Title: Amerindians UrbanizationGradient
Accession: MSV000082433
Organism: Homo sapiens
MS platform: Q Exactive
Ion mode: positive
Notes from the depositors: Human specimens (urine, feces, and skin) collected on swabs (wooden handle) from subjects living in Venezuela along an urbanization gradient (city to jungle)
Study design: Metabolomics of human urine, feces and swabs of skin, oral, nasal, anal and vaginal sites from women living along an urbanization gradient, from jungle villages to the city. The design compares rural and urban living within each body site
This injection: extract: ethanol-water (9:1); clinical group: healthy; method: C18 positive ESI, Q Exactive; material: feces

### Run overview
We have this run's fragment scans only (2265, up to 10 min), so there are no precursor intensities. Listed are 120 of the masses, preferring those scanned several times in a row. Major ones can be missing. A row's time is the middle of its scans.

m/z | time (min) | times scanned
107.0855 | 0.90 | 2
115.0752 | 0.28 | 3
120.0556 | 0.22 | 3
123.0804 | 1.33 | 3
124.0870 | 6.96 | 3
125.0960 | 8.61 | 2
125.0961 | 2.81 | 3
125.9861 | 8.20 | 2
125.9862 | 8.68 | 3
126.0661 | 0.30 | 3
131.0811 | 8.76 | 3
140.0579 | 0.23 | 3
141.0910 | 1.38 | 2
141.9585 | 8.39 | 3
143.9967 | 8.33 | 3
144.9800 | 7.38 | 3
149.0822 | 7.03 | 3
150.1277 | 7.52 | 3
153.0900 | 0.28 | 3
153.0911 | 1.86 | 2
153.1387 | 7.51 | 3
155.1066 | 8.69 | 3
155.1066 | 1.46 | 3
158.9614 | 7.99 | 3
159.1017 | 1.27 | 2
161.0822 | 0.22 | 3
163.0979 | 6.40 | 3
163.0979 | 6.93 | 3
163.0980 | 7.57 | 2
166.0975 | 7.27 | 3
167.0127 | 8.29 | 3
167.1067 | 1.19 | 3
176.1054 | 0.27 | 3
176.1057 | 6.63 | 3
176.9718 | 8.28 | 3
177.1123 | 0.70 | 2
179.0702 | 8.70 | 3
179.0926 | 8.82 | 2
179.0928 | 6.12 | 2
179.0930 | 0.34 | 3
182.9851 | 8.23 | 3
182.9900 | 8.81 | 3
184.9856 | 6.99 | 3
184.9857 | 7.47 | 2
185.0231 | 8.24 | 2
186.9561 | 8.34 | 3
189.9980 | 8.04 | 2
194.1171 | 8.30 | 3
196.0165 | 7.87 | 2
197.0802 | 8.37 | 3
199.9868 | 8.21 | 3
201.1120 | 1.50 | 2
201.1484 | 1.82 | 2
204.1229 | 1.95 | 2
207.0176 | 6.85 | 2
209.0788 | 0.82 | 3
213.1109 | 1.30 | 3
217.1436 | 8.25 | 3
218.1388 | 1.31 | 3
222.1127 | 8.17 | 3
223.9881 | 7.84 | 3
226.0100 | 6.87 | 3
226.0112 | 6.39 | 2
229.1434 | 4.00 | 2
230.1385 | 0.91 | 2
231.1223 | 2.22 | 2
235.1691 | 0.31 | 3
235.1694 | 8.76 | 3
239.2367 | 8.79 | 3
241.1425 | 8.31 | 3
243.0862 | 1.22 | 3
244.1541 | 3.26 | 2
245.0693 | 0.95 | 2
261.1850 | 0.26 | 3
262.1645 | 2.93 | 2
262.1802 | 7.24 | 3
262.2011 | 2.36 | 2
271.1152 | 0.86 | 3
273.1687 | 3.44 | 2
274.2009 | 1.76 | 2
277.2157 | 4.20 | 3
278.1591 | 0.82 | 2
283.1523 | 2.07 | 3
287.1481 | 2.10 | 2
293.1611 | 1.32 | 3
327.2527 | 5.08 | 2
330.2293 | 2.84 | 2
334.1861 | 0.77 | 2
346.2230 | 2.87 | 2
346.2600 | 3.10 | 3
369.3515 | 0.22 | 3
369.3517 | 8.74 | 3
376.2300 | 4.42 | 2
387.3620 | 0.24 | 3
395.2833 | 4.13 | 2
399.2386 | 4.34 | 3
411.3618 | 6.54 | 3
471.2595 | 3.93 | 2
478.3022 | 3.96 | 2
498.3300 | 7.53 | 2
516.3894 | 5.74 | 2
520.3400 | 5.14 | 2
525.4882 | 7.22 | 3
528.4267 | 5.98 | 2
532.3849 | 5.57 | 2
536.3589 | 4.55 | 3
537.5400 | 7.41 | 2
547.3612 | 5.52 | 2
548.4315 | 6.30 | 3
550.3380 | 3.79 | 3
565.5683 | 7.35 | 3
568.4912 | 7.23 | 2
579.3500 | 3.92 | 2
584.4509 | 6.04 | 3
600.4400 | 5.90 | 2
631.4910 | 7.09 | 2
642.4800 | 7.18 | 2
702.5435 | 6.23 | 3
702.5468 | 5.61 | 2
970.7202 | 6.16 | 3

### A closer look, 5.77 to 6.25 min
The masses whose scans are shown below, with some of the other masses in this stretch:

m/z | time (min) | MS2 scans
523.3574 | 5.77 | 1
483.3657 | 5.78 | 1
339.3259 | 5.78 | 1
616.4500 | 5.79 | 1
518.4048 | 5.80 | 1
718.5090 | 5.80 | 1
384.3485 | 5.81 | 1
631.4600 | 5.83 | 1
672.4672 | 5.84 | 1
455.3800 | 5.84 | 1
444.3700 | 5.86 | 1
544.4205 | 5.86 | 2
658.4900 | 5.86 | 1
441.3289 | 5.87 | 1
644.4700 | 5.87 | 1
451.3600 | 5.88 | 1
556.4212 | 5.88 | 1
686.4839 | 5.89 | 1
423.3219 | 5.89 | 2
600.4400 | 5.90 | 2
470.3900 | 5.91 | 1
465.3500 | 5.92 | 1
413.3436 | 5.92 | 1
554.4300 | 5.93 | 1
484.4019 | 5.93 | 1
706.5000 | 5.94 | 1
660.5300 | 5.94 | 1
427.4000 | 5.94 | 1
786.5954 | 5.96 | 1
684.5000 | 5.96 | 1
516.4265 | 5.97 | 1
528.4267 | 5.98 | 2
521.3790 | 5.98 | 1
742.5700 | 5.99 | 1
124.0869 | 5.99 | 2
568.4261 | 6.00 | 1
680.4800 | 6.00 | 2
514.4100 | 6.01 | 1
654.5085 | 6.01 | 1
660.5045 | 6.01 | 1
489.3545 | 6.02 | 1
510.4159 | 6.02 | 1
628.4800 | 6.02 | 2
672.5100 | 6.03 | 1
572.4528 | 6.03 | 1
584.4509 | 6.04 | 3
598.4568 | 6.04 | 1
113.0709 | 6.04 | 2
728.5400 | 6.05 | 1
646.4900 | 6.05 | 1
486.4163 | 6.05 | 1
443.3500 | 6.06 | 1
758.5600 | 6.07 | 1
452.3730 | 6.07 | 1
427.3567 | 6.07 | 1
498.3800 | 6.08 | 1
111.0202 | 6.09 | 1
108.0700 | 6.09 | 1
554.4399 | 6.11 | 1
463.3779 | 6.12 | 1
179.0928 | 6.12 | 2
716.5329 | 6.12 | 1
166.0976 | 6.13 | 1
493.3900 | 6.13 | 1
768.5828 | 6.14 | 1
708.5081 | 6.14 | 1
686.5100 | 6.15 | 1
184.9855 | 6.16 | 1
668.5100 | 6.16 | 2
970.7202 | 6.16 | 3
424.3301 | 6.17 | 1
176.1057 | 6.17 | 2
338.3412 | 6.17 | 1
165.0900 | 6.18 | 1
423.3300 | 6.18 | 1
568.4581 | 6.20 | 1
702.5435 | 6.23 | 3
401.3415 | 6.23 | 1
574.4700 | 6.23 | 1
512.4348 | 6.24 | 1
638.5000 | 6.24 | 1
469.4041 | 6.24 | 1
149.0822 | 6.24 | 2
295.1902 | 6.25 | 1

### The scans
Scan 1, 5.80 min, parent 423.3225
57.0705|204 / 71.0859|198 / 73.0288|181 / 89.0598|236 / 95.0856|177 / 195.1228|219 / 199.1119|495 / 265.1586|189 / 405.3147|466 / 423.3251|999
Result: Tentative composition C27H44NaO2+. Another ion of the same compound would help confirm this. Confidence 0.84.
Peak assignments:
57.0705 C4H9+
71.0859 C5H11+
73.0288 C3H5O2+
95.0856 C7H11+
199.1119 C14H15O+
405.3147 C27H42NaO+ (loss of H2O)
423.3251 C27H44NaO2+ (precursor)

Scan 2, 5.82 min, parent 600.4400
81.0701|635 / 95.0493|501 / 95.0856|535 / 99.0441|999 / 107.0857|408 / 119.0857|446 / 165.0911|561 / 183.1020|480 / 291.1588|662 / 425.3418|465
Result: Small ions: 119.0857 C9H11+, 107.0857 C8H11+, 99.0441 C5H7O2+, 95.0856 C7H11+, 95.0493 C6H7O+, 81.0701 C6H9+. Ranked ion formulas (unconfirmed): C33H63NO6P+ 0.23.

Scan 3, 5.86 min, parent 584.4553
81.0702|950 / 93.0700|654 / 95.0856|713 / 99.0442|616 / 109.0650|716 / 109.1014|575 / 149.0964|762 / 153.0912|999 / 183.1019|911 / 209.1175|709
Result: C33H62NO7+; most likely C33H58O7 as [M+NH4]+. No structure assigned. Confidence 0.88.
Peak assignments:
81.0702 C6H9+
93.0700 C7H9+
95.0856 C7H11+
99.0442 C5H7O2+
109.0650 C7H9O+
109.1014 C8H13+
149.0964 C10H13O+
153.0912 C9H13O2+
183.1019 C10H15O3+
209.1175 C12H17O3+

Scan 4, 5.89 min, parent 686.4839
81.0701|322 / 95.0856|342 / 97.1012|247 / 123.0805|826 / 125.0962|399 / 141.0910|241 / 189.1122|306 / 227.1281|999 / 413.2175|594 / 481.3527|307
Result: Tentative composition C37H68NO10+.
Peak assignments:
81.0701 C6H9+
95.0856 C7H11+
97.1012 C7H13+
141.0910 C8H13O2+
189.1122 C9H17O4+
227.1281 C12H19O4+
413.2175 C21H33O8+
481.3527 C28H49O6+

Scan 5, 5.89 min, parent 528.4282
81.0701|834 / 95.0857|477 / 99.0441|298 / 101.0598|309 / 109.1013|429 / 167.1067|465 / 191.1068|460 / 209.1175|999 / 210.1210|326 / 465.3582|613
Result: Tentative composition C30H58NO6+. Confidence 0.75.
Peak assignments:
81.0701 C6H9+
95.0857 C7H11+
99.0441 C5H7O2+
101.0598 C5H9O2+
109.1013 C8H13+
167.1067 C10H15O2+
191.1068 C12H15O2+
209.1175 C12H17O3+
465.3582 C28H49O5+

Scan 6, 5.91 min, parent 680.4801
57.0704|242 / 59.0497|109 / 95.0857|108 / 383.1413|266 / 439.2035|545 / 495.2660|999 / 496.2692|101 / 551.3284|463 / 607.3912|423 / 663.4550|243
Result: [M+NH4]+ of C42H63O4P, probably Tris(2,4-di-tert-butylphenyl)phosphate, CC(C)(C)c1ccc(OP(=O)(Oc2ccc(C(C)(C)C)cc2C(C)(C)C)Oc2ccc(C(C)(C)C)cc2C(C)(C)C)c(C(C)(C)C)c1. Confidence 0.82. Likely class: Organic phosphoric acids and derivatives.
Possible structures for C42H63O4P [M+NH4]+ (probability):
Tris(2,4-di-tert-butylphenyl)phosphate, CC(C)(C)c1ccc(OP(=O)(Oc2ccc(C(C)(C)C)cc2C(C)(C)C)Oc2ccc(C(C)(C)C)cc2C(C)(C)C)c(C(C)(C)C)c1: 0.82
something else: 0.18
Peak assignments:
57.0704 C4H9+
59.0497 C3H7O+
95.0857 C7H11+
383.1413 C22H24O4P+
439.2035 C26H32O4P+
495.2660 C30H40O4P+
551.3284 C34H48O4P+
607.3912 C38H56O4P+ (loss of C4H11N)
663.4550 C42H64O4P+ (loss of NH3)

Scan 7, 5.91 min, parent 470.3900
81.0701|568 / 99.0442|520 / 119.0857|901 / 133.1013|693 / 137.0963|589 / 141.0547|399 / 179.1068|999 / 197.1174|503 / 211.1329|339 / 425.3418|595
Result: Small ions: 137.0963 C9H13O+, 119.0857 C9H11+, 99.0442 C5H7O2+, 81.0701 C6H9+.

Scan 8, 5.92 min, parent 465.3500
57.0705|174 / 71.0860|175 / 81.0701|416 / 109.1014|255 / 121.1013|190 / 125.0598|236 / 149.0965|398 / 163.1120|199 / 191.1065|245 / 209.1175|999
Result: Small ions: 163.1120 C11H15O+, 149.0965 C10H13O+, 125.0598 C7H9O2+, 109.1014 C8H13+, 81.0701 C6H9+, 71.0860 C5H11+, 57.0705 C4H9+.

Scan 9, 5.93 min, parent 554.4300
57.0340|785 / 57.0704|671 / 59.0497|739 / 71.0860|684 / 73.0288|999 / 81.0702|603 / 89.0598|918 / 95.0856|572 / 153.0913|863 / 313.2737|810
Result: Small ions: 95.0856 C7H11+, 89.0598 C4H9O2+, 81.0702 C6H9+, 73.0288 C3H5O2+, 71.0860 C5H11+, 59.0497 C3H7O+, 57.0704 C4H9+, 57.0340 C3H5O+.

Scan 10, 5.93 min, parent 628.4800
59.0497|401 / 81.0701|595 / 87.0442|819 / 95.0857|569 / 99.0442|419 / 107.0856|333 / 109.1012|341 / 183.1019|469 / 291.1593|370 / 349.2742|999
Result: Tentative composition C35H66NO8+. Confidence 0.58.
Possible structures for C35H62O8 [M+NH4]+ (probability):
CCCCCCCCCCC(O)C1CCC(C(O)CCC(O)C2CCC(CCCCCC(O)CC3=CC(C)OC3=O)O2)O1: 0.38
something else: 0.62
Peak assignments:
59.0497 C3H7O+
81.0701 C6H9+
87.0442 C4H7O2+
95.0857 C7H11+
99.0442 C5H7O2+
107.0856 C8H11+
109.1012 C8H13+
183.1019 C10H15O3+
291.1593 C17H23O4+
349.2742 C22H37O3+

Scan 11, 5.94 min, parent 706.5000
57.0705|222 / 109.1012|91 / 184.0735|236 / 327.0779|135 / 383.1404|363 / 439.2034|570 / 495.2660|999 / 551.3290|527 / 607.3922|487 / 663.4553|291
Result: Small ions: 109.1012 C8H13+, 57.0705 C4H9+.

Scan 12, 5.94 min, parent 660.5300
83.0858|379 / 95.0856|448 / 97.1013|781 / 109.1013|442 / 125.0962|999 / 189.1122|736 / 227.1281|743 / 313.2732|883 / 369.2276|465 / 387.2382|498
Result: Small ions: 109.1013 C8H13+, 97.1013 C7H13+, 95.0856 C7H11+, 83.0858 C6H11+. Ranked ion formulas (unconfirmed): C39H70N3O5+ 0.26.

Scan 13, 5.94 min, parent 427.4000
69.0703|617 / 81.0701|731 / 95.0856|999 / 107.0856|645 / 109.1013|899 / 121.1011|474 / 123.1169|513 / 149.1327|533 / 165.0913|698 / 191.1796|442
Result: Small ions: 149.1327 C11H17+, 123.1169 C9H15+, 109.1013 C8H13+, 107.0856 C8H11+, 95.0856 C7H11+, 81.0701 C6H9+, 69.0703 C5H9+. Ranked ion formulas (unconfirmed): C24H51N4O2+ 0.21.

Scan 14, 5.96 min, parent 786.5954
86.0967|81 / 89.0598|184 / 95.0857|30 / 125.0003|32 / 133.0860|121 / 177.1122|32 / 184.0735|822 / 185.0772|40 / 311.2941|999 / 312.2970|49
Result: Small ions: 89.0598 C4H9O2+, 86.0967 C5H12N+.

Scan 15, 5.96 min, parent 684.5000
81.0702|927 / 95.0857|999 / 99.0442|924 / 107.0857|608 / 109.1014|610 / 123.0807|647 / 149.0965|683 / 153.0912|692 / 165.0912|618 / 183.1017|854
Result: Small ions: 149.0965 C10H13O+, 109.1014 C8H13+, 107.0857 C8H11+, 99.0442 C5H7O2+, 95.0857 C7H11+, 81.0702 C6H9+. Ranked ion formulas (unconfirmed): C45H66NO4+ 0.22.

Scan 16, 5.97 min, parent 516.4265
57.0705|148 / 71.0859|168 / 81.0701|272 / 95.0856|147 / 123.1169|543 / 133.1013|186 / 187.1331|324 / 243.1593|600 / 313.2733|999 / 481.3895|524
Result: Tentative composition C29H58NO6+.
Peak assignments:
57.0705 C4H9+
71.0859 C5H11+
81.0701 C6H9+
95.0856 C7H11+
123.1169 C9H15+
187.1331 C10H19O3+
243.1593 C13H23O4+
313.2733 C19H37O3+
481.3895 C29H53O5+ (loss of H2O + NH3)

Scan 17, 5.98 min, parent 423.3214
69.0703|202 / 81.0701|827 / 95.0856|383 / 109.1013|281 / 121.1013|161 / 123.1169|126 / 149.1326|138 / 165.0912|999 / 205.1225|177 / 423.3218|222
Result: Small ions: 149.1326 C11H17+, 123.1169 C9H15+, 109.1013 C8H13+, 95.0856 C7H11+, 81.0701 C6H9+, 69.0703 C5H9+.

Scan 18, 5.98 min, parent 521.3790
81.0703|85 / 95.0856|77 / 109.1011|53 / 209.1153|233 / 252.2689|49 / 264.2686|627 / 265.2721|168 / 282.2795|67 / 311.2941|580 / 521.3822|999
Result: Composition C29H54NaO6+; not identified further. Confidence 0.92. Likely class: Glycerolipids. Another ion of the same compound would help confirm this.
Peak assignments:
81.0703 C6H9+
95.0856 C7H11+
109.1011 C8H13+
209.1153 C10H18NaO3+
311.2941 C20H39O2+
521.3822 C29H54NaO6+ (precursor)

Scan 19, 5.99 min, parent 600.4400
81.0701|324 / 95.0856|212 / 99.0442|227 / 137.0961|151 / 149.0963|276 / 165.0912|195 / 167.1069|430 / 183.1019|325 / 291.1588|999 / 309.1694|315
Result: Small ions: 149.0963 C10H13O+, 99.0442 C5H7O2+, 95.0856 C7H11+, 81.0701 C6H9+. Ranked ion formulas (unconfirmed): C33H63NO6P+ 0.24.

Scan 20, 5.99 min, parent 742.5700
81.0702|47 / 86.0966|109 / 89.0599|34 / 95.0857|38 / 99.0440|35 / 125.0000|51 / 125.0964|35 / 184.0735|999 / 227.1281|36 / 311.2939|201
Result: Probably PC O-34:3, C42H80NO7P, as [M+H]+. This scan alone may not settle the call. Confidence 0.78.
Peak assignments:
81.0702 C6H9+
86.0966 C5H12N+
125.0000 C2H6O4P+
184.0735 C5H15NO4P+
311.2939 C20H39O2+

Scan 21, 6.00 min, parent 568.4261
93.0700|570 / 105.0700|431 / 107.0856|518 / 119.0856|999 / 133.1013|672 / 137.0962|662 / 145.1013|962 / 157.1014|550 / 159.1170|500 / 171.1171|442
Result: Small ions: 171.1171 C13H15+, 159.1170 C12H15+, 157.1014 C12H13+, 145.1013 C11H13+, 137.0962 C9H13O+, 119.0856 C9H11+, 107.0856 C8H11+, 105.0700 C8H9+, 93.0700 C7H9+. Ranked ion formulas (unconfirmed): C38H54N3O+ 0.14.

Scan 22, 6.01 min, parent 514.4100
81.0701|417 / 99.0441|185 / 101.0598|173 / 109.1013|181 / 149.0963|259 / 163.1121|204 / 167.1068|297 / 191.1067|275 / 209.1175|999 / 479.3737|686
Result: C29H56NO6+; most likely C29H52O6 as [M+NH4]+. No structure assigned. Confidence 0.99.
Peak assignments:
81.0701 C6H9+
99.0441 C5H7O2+
101.0598 C5H9O2+
109.1013 C8H13+
149.0963 C10H13O+
163.1121 C11H15O+
167.1068 C10H15O2+
191.1067 C12H15O2+
209.1175 C12H17O3+
479.3737 C29H51O5+ (loss of H2O + NH3)

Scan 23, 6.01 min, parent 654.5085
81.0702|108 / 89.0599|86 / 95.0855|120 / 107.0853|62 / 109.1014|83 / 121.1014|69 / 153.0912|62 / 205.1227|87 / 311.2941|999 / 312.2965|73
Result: Ranked ion formulas (unconfirmed): C41H68NO5+ 0.70. Top candidate: [M+NH4]+ of C41H64O5. Under C41H68NO5+: assigned product ions: 311.2941 C20H39O2+, 205.1227 C13H17O2+, 153.0912 C9H13O2+, 109.1014 C8H13+, 107.0853 C8H11+, 95.0855 C7H11+, 81.0702 C6H9+.

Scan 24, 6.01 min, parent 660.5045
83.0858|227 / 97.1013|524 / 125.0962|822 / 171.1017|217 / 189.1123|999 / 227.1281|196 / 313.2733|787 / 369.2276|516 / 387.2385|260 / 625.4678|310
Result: Tentative composition C36H70NO9+.
Peak assignments:
83.0858 C6H11+
97.1013 C7H13+
171.1017 C9H15O3+
189.1123 C9H17O4+
227.1281 C12H19O4+
313.2733 C19H37O3+
387.2385 C20H35O7+
625.4678 C36H65O8+ (loss of H2O + NH3)

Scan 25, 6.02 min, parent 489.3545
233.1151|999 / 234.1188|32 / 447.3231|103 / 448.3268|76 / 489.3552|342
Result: C28H50NaO5+; most likely C28H50O5 as [M+Na]+. No structure assigned. Confidence 0.85.
Peak assignments:
233.1151 C12H18NaO3+
489.3552 C28H50NaO5+ (precursor)

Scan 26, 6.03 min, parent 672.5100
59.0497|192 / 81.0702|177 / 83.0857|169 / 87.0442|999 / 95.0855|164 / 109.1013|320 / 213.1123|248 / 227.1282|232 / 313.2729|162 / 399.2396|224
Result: Small ions: 109.1013 C8H13+, 95.0855 C7H11+, 87.0442 C4H7O2+, 83.0857 C6H11+, 81.0702 C6H9+, 59.0497 C3H7O+. Ranked ion formulas (unconfirmed): C41H71NO4P+ 0.14.

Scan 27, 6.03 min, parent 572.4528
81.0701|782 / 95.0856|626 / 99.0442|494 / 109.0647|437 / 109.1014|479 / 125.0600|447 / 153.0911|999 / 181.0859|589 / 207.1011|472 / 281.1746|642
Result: C32H62NO7+; most likely C32H58O7 as [M+NH4]+. No structure assigned. Confidence 0.77.
Peak assignments:
81.0701 C6H9+
95.0856 C7H11+
99.0442 C5H7O2+
109.0647 C7H9O+
109.1014 C8H13+
125.0600 C7H9O2+
153.0911 C9H13O2+
181.0859 C10H13O3+
207.1011 C12H15O3+
281.1746 C16H25O4+

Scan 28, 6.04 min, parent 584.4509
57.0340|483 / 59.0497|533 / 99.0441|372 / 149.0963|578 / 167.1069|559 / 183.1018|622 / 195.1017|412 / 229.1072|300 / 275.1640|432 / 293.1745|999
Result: Tentative composition C33H62NO7+. Confidence 0.58.
Peak assignments:
57.0340 C3H5O+
59.0497 C3H7O+
99.0441 C5H7O2+
149.0963 C10H13O+
167.1069 C10H15O2+
183.1018 C10H15O3+
195.1017 C11H15O3+
229.1072 C11H17O5+
275.1640 C17H23O3+
293.1745 C17H25O4+

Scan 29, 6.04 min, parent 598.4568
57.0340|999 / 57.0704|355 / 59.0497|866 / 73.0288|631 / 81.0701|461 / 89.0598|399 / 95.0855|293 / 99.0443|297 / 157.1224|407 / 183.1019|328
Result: Small ions: 99.0443 C5H7O2+, 95.0855 C7H11+, 89.0598 C4H9O2+, 81.0701 C6H9+, 73.0288 C3H5O2+, 59.0497 C3H7O+, 57.0704 C4H9+, 57.0340 C3H5O+.

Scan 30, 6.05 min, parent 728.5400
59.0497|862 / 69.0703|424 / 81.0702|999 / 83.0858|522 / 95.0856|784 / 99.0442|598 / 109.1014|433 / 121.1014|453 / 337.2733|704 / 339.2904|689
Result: Small ions: 109.1014 C8H13+, 99.0442 C5H7O2+, 95.0856 C7H11+, 83.0858 C6H11+, 81.0702 C6H9+, 69.0703 C5H9+, 59.0497 C3H7O+.

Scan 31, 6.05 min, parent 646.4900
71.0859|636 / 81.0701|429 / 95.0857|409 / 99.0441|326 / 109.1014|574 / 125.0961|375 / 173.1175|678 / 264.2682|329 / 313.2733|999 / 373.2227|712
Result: Tentative composition C35H68NO9+. This scan alone may not settle the call. Confidence 0.89.
Peak assignments:
71.0859 C5H11+
81.0701 C6H9+
95.0857 C7H11+
99.0441 C5H7O2+
109.1014 C8H13+
173.1175 C9H17O3+
264.2682 C18H34N+
313.2733 C19H37O3+
373.2227 C19H33O7+

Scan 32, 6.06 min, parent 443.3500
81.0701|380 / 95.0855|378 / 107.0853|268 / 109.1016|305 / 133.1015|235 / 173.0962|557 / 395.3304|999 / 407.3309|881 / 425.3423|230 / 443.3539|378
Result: Tentative composition C29H47O3+. Another ion of the same compound would help confirm this. Confidence 0.73.
Peak assignments:
81.0701 C6H9+
95.0855 C7H11+
107.0853 C8H11+
109.1016 C8H13+
173.0962 C12H13O+
395.3304 C28H43O+ (loss of CH4O2)
407.3309 C29H43O+ (loss of 2 H2O)
425.3423 C29H45O2+ (loss of H2O)
443.3539 C29H47O3+ (precursor)

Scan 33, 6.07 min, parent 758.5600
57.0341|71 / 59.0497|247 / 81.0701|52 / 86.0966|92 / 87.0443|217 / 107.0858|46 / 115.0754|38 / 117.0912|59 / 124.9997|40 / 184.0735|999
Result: Small ions: 117.0912 C6H13O2+, 87.0443 C4H7O2+, 86.0966 C5H12N+, 81.0701 C6H9+, 59.0497 C3H7O+, 57.0341 C3H5O+. Ranked ion formulas (unconfirmed): C42H82NO6P2+ 0.44; C45H76NO8+ 0.15.

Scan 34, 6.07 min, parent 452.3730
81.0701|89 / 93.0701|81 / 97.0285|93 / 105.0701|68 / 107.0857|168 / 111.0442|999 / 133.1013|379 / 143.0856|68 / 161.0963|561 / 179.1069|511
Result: Tentative composition C27H50NO4+. Confidence 0.59.
Peak assignments:
81.0701 C6H9+
93.0701 C7H9+
97.0285 C5H5O2+
105.0701 C8H9+
107.0857 C8H11+
111.0442 C6H7O2+
143.0856 C11H11+
161.0963 C11H13O+
179.1069 C11H15O2+

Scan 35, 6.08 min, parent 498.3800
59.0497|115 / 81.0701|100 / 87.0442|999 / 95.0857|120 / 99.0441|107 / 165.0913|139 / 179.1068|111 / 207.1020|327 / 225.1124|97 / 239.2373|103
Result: Tentative composition C28H52NO6+. Confidence 0.59.
Peak assignments:
59.0497 C3H7O+
81.0701 C6H9+
87.0442 C4H7O2+
95.0857 C7H11+
99.0441 C5H7O2+
165.0913 C10H13O2+
179.1068 C11H15O2+
207.1020 C12H15O3+
225.1124 C12H17O4+
239.2373 C16H31O+

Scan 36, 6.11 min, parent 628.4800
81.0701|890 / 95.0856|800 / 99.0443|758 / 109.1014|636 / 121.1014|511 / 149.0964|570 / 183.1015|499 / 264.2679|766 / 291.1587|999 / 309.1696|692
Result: Tentative composition C35H66NO8+. Confidence 0.64.
Peak assignments:
81.0701 C6H9+
95.0856 C7H11+
99.0443 C5H7O2+
109.1014 C8H13+
149.0964 C10H13O+
183.1015 C10H15O3+
264.2679 C18H34N+
291.1587 C17H23O4+
309.1696 C17H25O5+

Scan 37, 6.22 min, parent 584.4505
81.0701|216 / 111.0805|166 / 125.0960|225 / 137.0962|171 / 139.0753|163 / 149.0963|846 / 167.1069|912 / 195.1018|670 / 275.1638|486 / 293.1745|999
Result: C33H62NO7+; most likely C33H58O7 as [M+NH4]+. No structure assigned. Confidence 0.87.
Peak assignments:
81.0701 C6H9+
111.0805 C7H11O+
137.0962 C9H13O+
139.0753 C8H11O2+
149.0963 C10H13O+
167.1069 C10H15O2+
195.1018 C11H15O3+
275.1638 C17H23O3+
293.1745 C17H25O4+

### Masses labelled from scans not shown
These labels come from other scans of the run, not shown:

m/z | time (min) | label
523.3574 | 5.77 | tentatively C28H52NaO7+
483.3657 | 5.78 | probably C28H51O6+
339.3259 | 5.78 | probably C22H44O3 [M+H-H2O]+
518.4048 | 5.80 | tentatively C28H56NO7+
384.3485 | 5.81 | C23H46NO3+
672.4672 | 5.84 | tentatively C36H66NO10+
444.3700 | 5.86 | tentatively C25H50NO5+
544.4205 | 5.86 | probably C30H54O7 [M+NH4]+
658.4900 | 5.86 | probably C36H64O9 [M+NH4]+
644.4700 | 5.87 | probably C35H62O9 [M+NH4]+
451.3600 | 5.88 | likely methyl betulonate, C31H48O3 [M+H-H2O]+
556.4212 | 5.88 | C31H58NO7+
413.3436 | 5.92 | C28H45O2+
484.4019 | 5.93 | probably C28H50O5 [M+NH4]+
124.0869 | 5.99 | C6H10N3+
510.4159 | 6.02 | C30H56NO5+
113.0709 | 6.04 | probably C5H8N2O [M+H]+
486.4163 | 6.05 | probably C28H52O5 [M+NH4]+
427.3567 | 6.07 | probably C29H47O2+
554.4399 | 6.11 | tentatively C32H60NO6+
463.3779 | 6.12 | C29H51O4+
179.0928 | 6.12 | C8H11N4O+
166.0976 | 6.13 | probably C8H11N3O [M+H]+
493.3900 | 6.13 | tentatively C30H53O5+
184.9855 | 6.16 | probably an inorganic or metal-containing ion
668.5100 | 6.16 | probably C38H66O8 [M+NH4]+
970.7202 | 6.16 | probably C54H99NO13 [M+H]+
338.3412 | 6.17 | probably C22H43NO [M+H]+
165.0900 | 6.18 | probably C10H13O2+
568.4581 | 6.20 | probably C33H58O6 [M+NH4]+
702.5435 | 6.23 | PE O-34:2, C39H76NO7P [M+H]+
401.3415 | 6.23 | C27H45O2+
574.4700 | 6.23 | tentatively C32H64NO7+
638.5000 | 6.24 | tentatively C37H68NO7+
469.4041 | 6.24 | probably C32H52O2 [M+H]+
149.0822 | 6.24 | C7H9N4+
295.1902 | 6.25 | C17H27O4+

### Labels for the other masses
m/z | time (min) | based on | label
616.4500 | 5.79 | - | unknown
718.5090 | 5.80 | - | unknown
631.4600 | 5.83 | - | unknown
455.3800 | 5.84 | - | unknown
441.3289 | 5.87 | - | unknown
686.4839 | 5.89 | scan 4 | tentatively C37H68NO10+
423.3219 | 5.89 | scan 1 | tentatively C27H44NaO2+
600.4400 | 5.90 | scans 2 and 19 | unknown
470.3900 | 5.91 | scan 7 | unknown
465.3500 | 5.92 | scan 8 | unknown
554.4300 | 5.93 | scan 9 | unknown
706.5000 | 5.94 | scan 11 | unknown
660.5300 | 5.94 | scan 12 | unknown
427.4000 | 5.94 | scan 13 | unknown
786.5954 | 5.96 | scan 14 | unknown
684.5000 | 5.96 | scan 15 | unknown
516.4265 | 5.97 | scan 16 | tentatively C29H58NO6+
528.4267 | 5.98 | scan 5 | tentatively C30H58NO6+
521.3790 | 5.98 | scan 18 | probably C29H54NaO6+
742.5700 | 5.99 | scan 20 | likely PC O-34:3, C42H80NO7P [M+H]+
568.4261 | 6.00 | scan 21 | unknown
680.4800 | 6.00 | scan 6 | likely Tris(2,4-di-tert-butylphenyl)phosphate, C42H63O4P [M+NH4]+, usually a lab contaminant
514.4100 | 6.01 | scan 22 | probably C29H52O6 [M+NH4]+
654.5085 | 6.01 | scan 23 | unknown
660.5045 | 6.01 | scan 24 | tentatively C36H70NO9+
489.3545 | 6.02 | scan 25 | probably C28H50O5 [M+Na]+
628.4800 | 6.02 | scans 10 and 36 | tentatively C35H66NO8+
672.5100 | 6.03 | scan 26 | unknown
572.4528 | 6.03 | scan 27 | probably C32H58O7 [M+NH4]+
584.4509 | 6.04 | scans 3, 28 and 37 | probably C33H58O7 [M+NH4]+
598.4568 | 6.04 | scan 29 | unknown
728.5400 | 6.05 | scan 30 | unknown
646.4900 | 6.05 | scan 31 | tentatively C35H68NO9+
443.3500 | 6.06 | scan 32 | tentatively C29H47O3+
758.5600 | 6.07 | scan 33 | unknown
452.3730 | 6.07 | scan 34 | tentatively C27H50NO4+
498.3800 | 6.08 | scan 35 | tentatively C28H52NO6+
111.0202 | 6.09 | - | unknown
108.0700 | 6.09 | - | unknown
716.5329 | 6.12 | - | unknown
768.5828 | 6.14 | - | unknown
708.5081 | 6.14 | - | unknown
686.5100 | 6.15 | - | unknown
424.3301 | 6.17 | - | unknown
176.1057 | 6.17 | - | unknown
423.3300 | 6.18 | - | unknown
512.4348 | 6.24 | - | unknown